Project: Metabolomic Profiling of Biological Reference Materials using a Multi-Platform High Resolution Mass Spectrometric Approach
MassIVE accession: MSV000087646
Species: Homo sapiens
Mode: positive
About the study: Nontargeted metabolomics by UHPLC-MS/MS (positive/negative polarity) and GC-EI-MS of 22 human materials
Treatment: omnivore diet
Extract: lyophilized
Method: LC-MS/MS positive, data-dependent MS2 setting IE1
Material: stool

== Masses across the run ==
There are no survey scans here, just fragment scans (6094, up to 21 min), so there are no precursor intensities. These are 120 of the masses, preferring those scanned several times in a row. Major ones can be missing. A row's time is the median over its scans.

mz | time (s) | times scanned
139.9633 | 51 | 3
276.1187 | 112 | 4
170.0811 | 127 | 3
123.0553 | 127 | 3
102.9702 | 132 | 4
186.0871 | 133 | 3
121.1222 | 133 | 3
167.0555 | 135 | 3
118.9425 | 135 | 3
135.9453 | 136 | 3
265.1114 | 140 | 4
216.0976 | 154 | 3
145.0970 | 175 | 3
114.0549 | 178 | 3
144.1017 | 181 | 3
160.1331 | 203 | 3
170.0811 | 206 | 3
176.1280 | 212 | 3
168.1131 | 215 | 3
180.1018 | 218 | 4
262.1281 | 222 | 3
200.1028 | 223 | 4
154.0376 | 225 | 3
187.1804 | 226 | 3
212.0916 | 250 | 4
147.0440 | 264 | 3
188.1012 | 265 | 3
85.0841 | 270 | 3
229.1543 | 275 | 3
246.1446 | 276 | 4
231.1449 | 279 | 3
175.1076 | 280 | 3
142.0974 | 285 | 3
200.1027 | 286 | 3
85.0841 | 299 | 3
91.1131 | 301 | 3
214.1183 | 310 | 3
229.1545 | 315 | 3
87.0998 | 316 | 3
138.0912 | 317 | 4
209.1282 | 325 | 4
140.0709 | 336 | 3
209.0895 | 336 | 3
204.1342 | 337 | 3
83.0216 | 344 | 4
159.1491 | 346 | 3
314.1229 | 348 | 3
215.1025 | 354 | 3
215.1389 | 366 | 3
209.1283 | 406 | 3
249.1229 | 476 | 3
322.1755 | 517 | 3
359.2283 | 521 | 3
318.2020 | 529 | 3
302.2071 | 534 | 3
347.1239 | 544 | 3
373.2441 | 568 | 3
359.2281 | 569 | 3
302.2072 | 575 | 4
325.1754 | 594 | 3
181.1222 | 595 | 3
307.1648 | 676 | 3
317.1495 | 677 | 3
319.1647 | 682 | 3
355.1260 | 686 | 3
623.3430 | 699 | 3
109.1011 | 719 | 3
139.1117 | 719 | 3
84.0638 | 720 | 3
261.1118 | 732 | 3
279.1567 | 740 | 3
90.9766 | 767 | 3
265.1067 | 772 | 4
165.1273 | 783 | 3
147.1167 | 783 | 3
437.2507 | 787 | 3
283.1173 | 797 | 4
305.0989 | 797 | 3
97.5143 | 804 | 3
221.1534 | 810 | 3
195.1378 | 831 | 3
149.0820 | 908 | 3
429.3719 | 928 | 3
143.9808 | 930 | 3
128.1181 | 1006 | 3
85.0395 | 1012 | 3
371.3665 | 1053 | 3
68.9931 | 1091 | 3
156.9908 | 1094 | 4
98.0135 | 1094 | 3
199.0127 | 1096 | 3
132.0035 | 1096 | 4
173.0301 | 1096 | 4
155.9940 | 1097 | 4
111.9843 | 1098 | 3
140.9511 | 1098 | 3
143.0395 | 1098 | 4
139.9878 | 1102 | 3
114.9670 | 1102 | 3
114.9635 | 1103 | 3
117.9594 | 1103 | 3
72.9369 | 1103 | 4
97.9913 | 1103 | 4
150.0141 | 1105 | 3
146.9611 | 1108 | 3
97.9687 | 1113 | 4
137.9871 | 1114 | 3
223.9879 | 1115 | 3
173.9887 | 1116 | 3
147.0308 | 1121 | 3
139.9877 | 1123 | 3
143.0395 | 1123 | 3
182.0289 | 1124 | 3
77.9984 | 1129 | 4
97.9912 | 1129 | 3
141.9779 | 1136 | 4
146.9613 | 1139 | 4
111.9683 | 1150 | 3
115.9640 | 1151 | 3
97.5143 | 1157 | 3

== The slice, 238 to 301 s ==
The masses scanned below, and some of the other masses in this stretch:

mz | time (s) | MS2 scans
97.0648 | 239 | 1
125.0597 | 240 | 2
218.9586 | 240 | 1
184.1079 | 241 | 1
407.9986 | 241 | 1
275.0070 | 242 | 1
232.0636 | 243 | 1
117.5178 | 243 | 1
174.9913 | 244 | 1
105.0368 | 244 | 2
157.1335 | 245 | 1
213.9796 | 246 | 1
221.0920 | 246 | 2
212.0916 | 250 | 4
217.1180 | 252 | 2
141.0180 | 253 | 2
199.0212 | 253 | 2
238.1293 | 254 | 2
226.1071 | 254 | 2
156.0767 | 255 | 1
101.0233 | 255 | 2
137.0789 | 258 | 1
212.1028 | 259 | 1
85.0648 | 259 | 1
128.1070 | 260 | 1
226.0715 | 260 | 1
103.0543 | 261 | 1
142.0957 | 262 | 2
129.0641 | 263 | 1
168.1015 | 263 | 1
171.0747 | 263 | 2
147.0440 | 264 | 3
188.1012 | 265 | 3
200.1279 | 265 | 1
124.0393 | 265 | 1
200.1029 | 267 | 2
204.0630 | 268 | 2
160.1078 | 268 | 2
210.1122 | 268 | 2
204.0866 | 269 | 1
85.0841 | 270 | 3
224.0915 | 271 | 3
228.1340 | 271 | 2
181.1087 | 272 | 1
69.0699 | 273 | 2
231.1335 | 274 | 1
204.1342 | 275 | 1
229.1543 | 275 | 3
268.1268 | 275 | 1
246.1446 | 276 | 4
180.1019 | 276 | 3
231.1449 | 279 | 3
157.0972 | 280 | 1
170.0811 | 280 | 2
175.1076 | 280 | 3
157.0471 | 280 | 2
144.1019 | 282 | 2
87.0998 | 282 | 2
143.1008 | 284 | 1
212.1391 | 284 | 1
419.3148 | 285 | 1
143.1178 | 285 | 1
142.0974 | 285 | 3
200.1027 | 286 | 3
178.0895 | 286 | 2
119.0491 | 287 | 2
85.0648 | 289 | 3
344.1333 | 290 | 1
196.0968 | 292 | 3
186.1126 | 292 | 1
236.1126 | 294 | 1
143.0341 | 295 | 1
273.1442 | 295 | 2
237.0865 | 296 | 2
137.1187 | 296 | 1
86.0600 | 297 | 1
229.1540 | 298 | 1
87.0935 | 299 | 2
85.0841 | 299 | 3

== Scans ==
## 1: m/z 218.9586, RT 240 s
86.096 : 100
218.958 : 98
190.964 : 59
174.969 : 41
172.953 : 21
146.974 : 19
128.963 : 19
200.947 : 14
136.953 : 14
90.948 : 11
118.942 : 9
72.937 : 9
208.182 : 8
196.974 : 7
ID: Likely inorganic or metal-containing ion.

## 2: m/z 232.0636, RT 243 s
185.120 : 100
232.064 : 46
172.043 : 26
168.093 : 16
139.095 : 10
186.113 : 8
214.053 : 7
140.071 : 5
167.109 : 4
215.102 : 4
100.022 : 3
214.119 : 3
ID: Ion formula probably C9H14NO4S+. This ion alone may not settle the call. Some main peaks are unassigned, so the spectrum may be mixed.

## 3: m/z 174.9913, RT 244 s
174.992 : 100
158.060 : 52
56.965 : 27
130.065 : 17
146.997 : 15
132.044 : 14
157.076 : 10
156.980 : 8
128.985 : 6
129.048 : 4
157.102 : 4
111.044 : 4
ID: Reads as calcium adduct ion (CaC5H6NO2Na+).

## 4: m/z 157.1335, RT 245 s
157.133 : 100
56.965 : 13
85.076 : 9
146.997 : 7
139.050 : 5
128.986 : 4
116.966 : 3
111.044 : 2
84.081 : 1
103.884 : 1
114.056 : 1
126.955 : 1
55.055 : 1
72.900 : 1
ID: Ion formula probably C8H17N2O+. A better scan would help confirm this.

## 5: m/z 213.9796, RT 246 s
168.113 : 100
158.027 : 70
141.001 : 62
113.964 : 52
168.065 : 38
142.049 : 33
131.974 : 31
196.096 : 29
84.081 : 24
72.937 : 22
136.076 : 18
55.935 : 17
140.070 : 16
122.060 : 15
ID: Unknown.

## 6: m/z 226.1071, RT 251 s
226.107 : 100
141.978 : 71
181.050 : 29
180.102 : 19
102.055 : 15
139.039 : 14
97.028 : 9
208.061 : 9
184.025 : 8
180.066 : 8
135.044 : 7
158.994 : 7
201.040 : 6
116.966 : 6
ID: Likely formula C11H15NO4 ([M+H]+, ion C11H16NO4+). Likely class: Carboxylic acids and derivatives.
Assigned peaks: m/z 97.028 C5H5O2+; m/z 102.055 C4H8NO2+; m/z 135.044 C8H7O2+ (loss of C3H9NO2); m/z 139.039 C7H7O3+ (loss of C4H9NO); m/z 180.066 C9H10NO3+ (loss of C2H6O); m/z 180.102 C10H14NO2+ (loss of CH2O2); m/z 181.050 C9H9O4+ (loss of C2H7N); m/z 226.107 C11H16NO4+ precursor

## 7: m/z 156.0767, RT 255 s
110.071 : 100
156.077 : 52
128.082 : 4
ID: [M+H]+ of C6H9N3O2, probably histidine, NC(Cc1c[nH]cn1)C(=O)O.
Assigned peaks: m/z 110.071 C5H8N3+ histidine immonium; m/z 156.077 C6H10N3O2+ precursor
Candidates for C6H9N3O2 [M+H]+, with the chance of each: histidine, NC(Cc1c[nH]cn1)C(=O)O 0.75; none of these 0.25

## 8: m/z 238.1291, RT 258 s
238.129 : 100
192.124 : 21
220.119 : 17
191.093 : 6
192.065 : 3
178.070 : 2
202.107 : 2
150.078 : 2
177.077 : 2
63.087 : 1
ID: Losses from the precursor: H2O to 220.119, CH2O2 to 192.124. Formula candidates: C10H16N5O2+, score 0.70. Top candidate: [M+H]+ of C10H15N5O2. Under C10H16N5O2+: fragment formulas: 220.119 C10H14N5O+, 192.124 C9H14N5+, 191.093 C9H11N4O+, 177.077 C8H9N4O+, 150.078 C6H8N5+.

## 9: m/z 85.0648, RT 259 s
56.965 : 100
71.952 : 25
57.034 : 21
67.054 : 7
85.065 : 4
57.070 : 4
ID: Likely formula C5H8O ([M+H]+, ion C5H9O+).

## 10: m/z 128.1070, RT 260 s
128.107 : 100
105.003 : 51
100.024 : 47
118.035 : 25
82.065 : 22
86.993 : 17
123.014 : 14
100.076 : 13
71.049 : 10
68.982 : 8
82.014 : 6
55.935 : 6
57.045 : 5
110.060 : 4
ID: The ion is C7H14NO+.

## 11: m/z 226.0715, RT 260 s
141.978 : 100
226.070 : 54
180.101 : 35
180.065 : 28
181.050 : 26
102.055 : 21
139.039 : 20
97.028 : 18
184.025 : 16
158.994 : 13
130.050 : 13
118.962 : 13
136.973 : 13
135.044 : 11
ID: The ion is C10H12NO5+. Likely class: Carboxylic acids and derivatives. A better scan would help confirm this.
Assigned peaks: m/z 97.028 C5H5O2+; m/z 102.055 C4H8NO2+; m/z 130.050 C5H8NO3+ (loss of C5H4O2); m/z 135.044 C8H7O2+ (loss of C2H5NO3); m/z 139.039 C7H7O3+ (loss of C3H5NO2); m/z 141.978 C4NO5+ (loss of C6H12); m/z 180.065 C9H10NO3+ (loss of CH2O2); m/z 181.050 C9H9O4+ (loss of CH3NO); m/z 184.025 C7H6NO5+ (loss of C3H6); m/z 226.070 C10H12NO5+ precursor

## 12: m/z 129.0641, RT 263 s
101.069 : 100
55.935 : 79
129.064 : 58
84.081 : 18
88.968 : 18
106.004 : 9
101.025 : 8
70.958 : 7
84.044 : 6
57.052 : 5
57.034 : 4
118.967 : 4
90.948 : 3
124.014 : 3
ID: Losses from the precursor: CO to 101.069. Small ions: 84.044 C4H6NO+.

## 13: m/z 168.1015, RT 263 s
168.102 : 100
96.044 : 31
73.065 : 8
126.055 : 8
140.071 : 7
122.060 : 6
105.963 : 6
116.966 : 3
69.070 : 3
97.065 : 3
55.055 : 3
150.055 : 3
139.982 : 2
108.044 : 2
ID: The ion is C9H14NO2+. A better scan would help confirm this.
Assigned peaks: m/z 55.055 C4H7+; m/z 69.070 C5H9+ (loss of C4H5NO2); m/z 73.065 C4H9O+ (loss of C5H5NO); m/z 96.044 C5H6NO+ (loss of C4H8O); m/z 97.065 C6H9O+ (loss of C3H5NO); m/z 108.044 C6H6NO+ (loss of C3H8O); m/z 122.060 C7H8NO+ (loss of C2H6O); m/z 126.055 C6H8NO2+ (loss of C3H6); m/z 140.071 C7H10NO2+ (loss of C2H4); m/z 168.102 C9H14NO2+ precursor
Candidates for C9H13NO2 [M+H]+, with the chance of each: pyrithyldione, CCC1(CC)C(=O)C=CN=C1O 0.38; none of these 0.62

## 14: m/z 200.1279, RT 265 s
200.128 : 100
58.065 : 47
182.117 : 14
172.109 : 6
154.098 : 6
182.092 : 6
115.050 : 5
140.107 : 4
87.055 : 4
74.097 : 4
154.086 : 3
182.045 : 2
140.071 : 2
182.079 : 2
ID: Likely formula C10H17NO3 ([M+H]+, ion C10H18NO3+).
Assigned peaks: m/z 58.065 C3H8N+; m/z 74.097 C4H12N+; m/z 140.107 C8H14NO+ (loss of C2H4O2); m/z 154.086 C8H12NO2+ (loss of C2H6O); m/z 182.117 C10H16NO2+ (loss of H2O); m/z 200.128 C10H18NO3+ precursor

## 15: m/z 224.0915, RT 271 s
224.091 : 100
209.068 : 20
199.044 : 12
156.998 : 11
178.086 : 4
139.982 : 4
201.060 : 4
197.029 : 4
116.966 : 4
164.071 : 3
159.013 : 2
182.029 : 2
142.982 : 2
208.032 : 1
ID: Ion formula probably C11H14NO4+.

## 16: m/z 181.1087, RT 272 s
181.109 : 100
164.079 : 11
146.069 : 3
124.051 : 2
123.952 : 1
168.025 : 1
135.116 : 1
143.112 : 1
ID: The ion is C8H13N4O+. A better scan would help confirm this.

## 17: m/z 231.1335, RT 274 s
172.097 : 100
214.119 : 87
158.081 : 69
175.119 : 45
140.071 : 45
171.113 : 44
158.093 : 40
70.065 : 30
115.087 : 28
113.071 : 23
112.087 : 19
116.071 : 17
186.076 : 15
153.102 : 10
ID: Ion formula probably C10H19N2O4+. Likely class: Carboxylic acids and derivatives.
Assigned peaks: m/z 70.065 C4H8N+; m/z 113.071 C5H9N2O+; m/z 115.087 C5H11N2O+; m/z 116.071 C5H10NO2+; m/z 140.071 C7H10NO2+ (loss of C3H9NO2); m/z 153.102 C8H13N2O+ (loss of C2H6O3); m/z 158.081 C7H12NO3+ (loss of C3H7NO); m/z 171.113 C8H15N2O2+ (loss of C2H4O2); m/z 172.097 C8H14NO3+ (loss of C2H5NO); m/z 186.076 C8H12NO4+ (loss of C2H7N)

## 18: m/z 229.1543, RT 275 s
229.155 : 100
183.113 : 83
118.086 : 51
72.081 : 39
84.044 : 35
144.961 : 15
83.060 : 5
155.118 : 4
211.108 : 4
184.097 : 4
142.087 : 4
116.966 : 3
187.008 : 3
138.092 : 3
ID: Likely formula C11H20N2O3 ([M+H]+, ion C11H21N2O3+). Likely class: Carboxylic acids and derivatives.
Assigned peaks: m/z 72.081 C4H10N+; m/z 83.060 C4H7N2+; m/z 84.044 C4H6NO+; m/z 118.086 C5H12NO2+; m/z 142.087 C7H12NO2+ (loss of C4H9NO); m/z 155.118 C8H15N2O+ (loss of C3H6O2); m/z 183.113 C9H15N2O2+ (loss of C2H6O); m/z 184.097 C9H14NO3+ (loss of C2H7N); m/z 229.155 C11H21N2O3+ precursor

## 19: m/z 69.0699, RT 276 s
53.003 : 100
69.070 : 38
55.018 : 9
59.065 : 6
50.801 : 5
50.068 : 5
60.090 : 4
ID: Ion formula probably C5H9+. A better scan would help confirm this.

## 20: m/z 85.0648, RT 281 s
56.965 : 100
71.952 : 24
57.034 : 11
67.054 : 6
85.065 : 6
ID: Likely formula C5H8O ([M+H]+, ion C5H9O+).

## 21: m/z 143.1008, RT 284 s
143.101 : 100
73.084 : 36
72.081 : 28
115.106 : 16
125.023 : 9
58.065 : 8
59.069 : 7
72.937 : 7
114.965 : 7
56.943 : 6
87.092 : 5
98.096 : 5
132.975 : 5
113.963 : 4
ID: The ion is C6H12N3O+. The selected precursor is its M+1 isotope peak.

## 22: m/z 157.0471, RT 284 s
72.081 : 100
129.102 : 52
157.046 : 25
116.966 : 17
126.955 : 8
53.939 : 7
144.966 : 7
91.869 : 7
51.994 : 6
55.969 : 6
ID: No annotation.

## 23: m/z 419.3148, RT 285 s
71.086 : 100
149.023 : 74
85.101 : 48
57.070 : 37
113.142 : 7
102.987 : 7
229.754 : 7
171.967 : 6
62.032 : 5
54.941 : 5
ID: Likely formula C26H42O4 ([M+H]+, ion C26H43O4+). Likely class: Benzene and substituted derivatives.
Assigned peaks: m/z 57.070 C4H9+; m/z 71.086 C5H11+; m/z 85.101 C6H13+; m/z 149.023 C8H5O3+

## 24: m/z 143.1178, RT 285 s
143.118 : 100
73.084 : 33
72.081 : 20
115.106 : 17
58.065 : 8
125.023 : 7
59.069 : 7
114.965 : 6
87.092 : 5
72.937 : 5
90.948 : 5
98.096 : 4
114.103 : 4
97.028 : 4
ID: Ion formula probably C7H15N2O+.

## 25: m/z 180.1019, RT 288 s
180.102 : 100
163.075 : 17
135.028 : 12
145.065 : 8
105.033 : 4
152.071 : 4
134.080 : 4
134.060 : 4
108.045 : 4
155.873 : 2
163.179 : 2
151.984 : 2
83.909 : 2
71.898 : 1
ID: Likely formula C10H13NO2 ([M+H]+, ion C10H14NO2+).
Assigned peaks: m/z 105.033 C7H5O+ (loss of C3H9NO); m/z 108.045 C6H6NO+ (loss of C4H8O); m/z 134.060 C8H8NO+ (loss of C2H6O); m/z 145.065 C10H9O+ (loss of H2O + NH3); m/z 152.071 C8H10NO2+ (loss of C2H4); m/z 163.075 C10H11O2+ (loss of NH3); m/z 180.102 C10H14NO2+ precursor
Candidates for C10H13NO2 [M+H]+, with the chance of each: ADTN, NC1CCc2cc(O)c(O)cc2C1 0.36; Salsolinol, CC1NCCc2cc(O)c(O)cc21 0.25; 3-methyl-1,2,3,4-tetrahydroisoquinoline-6,7-diol, CC1Cc2cc(O)c(O)cc2CN1 0.06; none of these 0.33

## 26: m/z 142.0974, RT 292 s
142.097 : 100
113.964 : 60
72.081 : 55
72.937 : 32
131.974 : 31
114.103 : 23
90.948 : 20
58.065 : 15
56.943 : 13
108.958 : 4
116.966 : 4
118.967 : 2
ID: The ion is C6H12N3O+. A better scan would help confirm this.

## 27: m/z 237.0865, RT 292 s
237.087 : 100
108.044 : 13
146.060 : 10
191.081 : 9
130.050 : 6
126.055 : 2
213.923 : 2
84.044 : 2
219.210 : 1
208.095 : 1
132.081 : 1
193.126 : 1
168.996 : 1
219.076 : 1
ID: The ion is C11H13N2O4+.
Assigned peaks: m/z 84.044 C4H6NO+; m/z 108.044 C6H6NO+; m/z 126.055 C6H8NO2+; m/z 130.050 C5H8NO3+; m/z 132.081 C9H10N+; m/z 146.060 C9H8NO+ (loss of C2H5NO3); m/z 191.081 C10H11N2O2+ (loss of CH2O2); m/z 219.076 C11H11N2O3+ (loss of H2O); m/z 237.087 C11H13N2O4+ precursor

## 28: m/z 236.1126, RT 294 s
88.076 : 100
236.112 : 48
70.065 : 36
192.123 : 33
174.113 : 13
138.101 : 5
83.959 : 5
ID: The ion is C9H18NO6+.
Assigned peaks: m/z 70.065 C4H8N+; m/z 88.076 C4H10NO+; m/z 174.113 C8H16NO3+ (loss of CH2O3); m/z 192.123 C8H18NO4+ (loss of CO2); m/z 236.112 C9H18NO6+ precursor

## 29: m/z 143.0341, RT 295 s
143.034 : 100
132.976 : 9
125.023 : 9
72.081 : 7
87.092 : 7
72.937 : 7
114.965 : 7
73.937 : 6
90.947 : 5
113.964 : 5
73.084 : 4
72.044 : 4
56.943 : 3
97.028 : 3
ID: Likely formula C6H6O4 ([M+H]+, ion C6H7O4+).

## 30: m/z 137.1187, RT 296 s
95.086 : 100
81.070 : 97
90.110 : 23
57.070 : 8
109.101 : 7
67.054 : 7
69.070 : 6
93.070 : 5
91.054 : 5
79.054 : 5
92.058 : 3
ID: Small ions: 109.101 C8H13+, 95.086 C7H11+, 93.070 C7H9+, 81.070 C6H9+, 69.070 C5H9+, 67.054 C5H7+.

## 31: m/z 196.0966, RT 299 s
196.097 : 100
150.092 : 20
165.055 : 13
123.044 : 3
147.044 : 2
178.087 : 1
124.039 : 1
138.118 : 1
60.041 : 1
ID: Tentatively N-Methyltyrosine, CNC(Cc1ccc(O)cc1)C(=O)O (C10H13NO3, [M+H]+). Likely class: Carboxylic acids and derivatives.
Assigned peaks: m/z 123.044 C7H7O2+ (loss of C3H7NO); m/z 124.039 C6H6NO2+ (loss of C4H8O); m/z 147.044 C9H7O2+; m/z 150.092 C9H12NO+ (loss of CH2O2); m/z 165.055 C9H9O3+ (loss of CH5N); m/z 178.087 C10H12NO2+ (loss of H2O); m/z 196.097 C10H14NO3+ precursor
Candidates for C10H13NO3 [M+H]+, with the chance of each: N-Methyltyrosine, CNC(Cc1ccc(O)cc1)C(=O)O 0.56; none of these 0.44

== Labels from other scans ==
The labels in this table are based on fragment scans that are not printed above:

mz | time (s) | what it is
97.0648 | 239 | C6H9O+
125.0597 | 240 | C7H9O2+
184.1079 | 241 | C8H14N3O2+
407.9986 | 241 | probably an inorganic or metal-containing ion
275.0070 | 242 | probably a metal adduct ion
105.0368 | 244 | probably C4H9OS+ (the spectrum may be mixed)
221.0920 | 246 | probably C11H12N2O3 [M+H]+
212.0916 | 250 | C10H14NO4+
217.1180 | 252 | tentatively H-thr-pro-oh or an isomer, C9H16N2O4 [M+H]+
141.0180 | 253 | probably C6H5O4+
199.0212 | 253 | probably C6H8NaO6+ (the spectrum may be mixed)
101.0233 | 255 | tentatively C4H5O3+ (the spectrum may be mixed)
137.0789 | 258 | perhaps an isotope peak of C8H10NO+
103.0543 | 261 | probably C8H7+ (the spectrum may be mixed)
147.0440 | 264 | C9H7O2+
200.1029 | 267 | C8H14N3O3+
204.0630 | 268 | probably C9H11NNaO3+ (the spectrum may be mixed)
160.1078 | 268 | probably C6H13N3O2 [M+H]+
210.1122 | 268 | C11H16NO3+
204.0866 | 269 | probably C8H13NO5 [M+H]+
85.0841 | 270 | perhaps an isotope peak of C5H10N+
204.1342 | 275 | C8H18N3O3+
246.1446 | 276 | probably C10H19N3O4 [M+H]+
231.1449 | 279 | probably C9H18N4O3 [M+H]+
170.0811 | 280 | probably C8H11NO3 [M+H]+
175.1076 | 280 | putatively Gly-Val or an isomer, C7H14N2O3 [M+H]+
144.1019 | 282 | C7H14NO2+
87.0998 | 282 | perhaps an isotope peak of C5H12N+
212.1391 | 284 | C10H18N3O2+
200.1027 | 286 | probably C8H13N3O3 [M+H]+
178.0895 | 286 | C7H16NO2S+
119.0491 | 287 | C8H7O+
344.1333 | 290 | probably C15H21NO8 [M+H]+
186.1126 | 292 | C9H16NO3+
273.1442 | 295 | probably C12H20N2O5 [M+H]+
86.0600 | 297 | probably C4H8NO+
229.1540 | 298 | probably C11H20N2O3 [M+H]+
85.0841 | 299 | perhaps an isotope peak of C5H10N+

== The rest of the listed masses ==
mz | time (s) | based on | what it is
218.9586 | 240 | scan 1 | probably an inorganic or metal-containing ion
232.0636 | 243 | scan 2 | tentatively C9H14NO4S+ (the spectrum may be mixed)
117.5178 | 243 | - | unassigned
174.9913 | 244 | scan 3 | probably a calcium adduct ion
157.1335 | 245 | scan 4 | tentatively C8H17N2O+
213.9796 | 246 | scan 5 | unassigned
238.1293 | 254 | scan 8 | unassigned
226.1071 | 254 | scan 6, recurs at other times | probably C11H15NO4 [M+H]+ (perhaps background, or a peak's tail)
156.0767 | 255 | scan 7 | likely histidine, C6H9N3O2 [M+H]+
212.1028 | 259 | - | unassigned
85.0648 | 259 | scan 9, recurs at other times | probably C5H8O [M+H]+ (perhaps background, or a peak's tail)
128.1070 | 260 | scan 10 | probably C7H14NO+
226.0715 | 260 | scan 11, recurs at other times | probably C10H12NO5+ (perhaps background, or a peak's tail)
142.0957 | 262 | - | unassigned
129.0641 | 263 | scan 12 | unassigned
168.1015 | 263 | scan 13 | probably C9H14NO2+
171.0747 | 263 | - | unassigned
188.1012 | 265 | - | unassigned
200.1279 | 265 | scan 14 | probably C10H17NO3 [M+H]+
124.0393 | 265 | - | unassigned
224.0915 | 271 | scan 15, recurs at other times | tentatively C11H14NO4+ (perhaps background, or a peak's tail)
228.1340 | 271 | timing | probably [M+H-H2O]+ of the molecule that gives 246.1446 (C10H19N3O4)
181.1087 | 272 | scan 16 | probably C8H13N4O+
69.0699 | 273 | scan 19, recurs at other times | tentatively C5H9+ (perhaps background, or a peak's tail)
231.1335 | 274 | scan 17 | tentatively C10H19N2O4+
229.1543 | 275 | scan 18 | probably C11H20N2O3 [M+H]+
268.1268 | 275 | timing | probably [M+Na]+ of the molecule that gives 246.1446 (C10H19N3O4)
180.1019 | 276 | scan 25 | probably C10H13NO2 [M+H]+
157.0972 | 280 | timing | probably [M+H-H2O]+ of the molecule that gives 175.1076 (putatively Gly-Val or an isomer)
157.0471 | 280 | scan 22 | unassigned
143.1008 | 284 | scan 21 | perhaps an isotope peak of C6H12N3O+
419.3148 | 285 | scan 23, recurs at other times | probably C26H42O4 [M+H]+ (perhaps background, or a peak's tail)
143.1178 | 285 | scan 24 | tentatively C7H15N2O+
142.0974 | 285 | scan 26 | probably C6H12N3O+
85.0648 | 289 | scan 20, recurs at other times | probably C5H8O [M+H]+ (perhaps background, or a peak's tail)
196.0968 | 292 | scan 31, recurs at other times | tentatively N-Methyltyrosine, C10H13NO3 [M+H]+ (perhaps background, or a peak's tail)
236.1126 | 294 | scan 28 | C9H18NO6+
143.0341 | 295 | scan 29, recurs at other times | probably C6H6O4 [M+H]+ (perhaps background, or a peak's tail)
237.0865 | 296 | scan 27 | C11H13N2O4+
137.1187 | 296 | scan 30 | unassigned
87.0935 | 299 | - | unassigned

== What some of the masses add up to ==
- At 276 s, 3 masses probably come from one molecule, C10H19N3O4: 246.1446 [M+H]+, 268.1268 [M+Na]+ and 228.1340 [M+H-H2O]+.
- At 280 s, 2 masses probably come from one molecule, putatively Gly-Val or an isomer (C7H14N2O3): 175.1076 [M+H]+ and 157.0972 [M+H-H2O]+.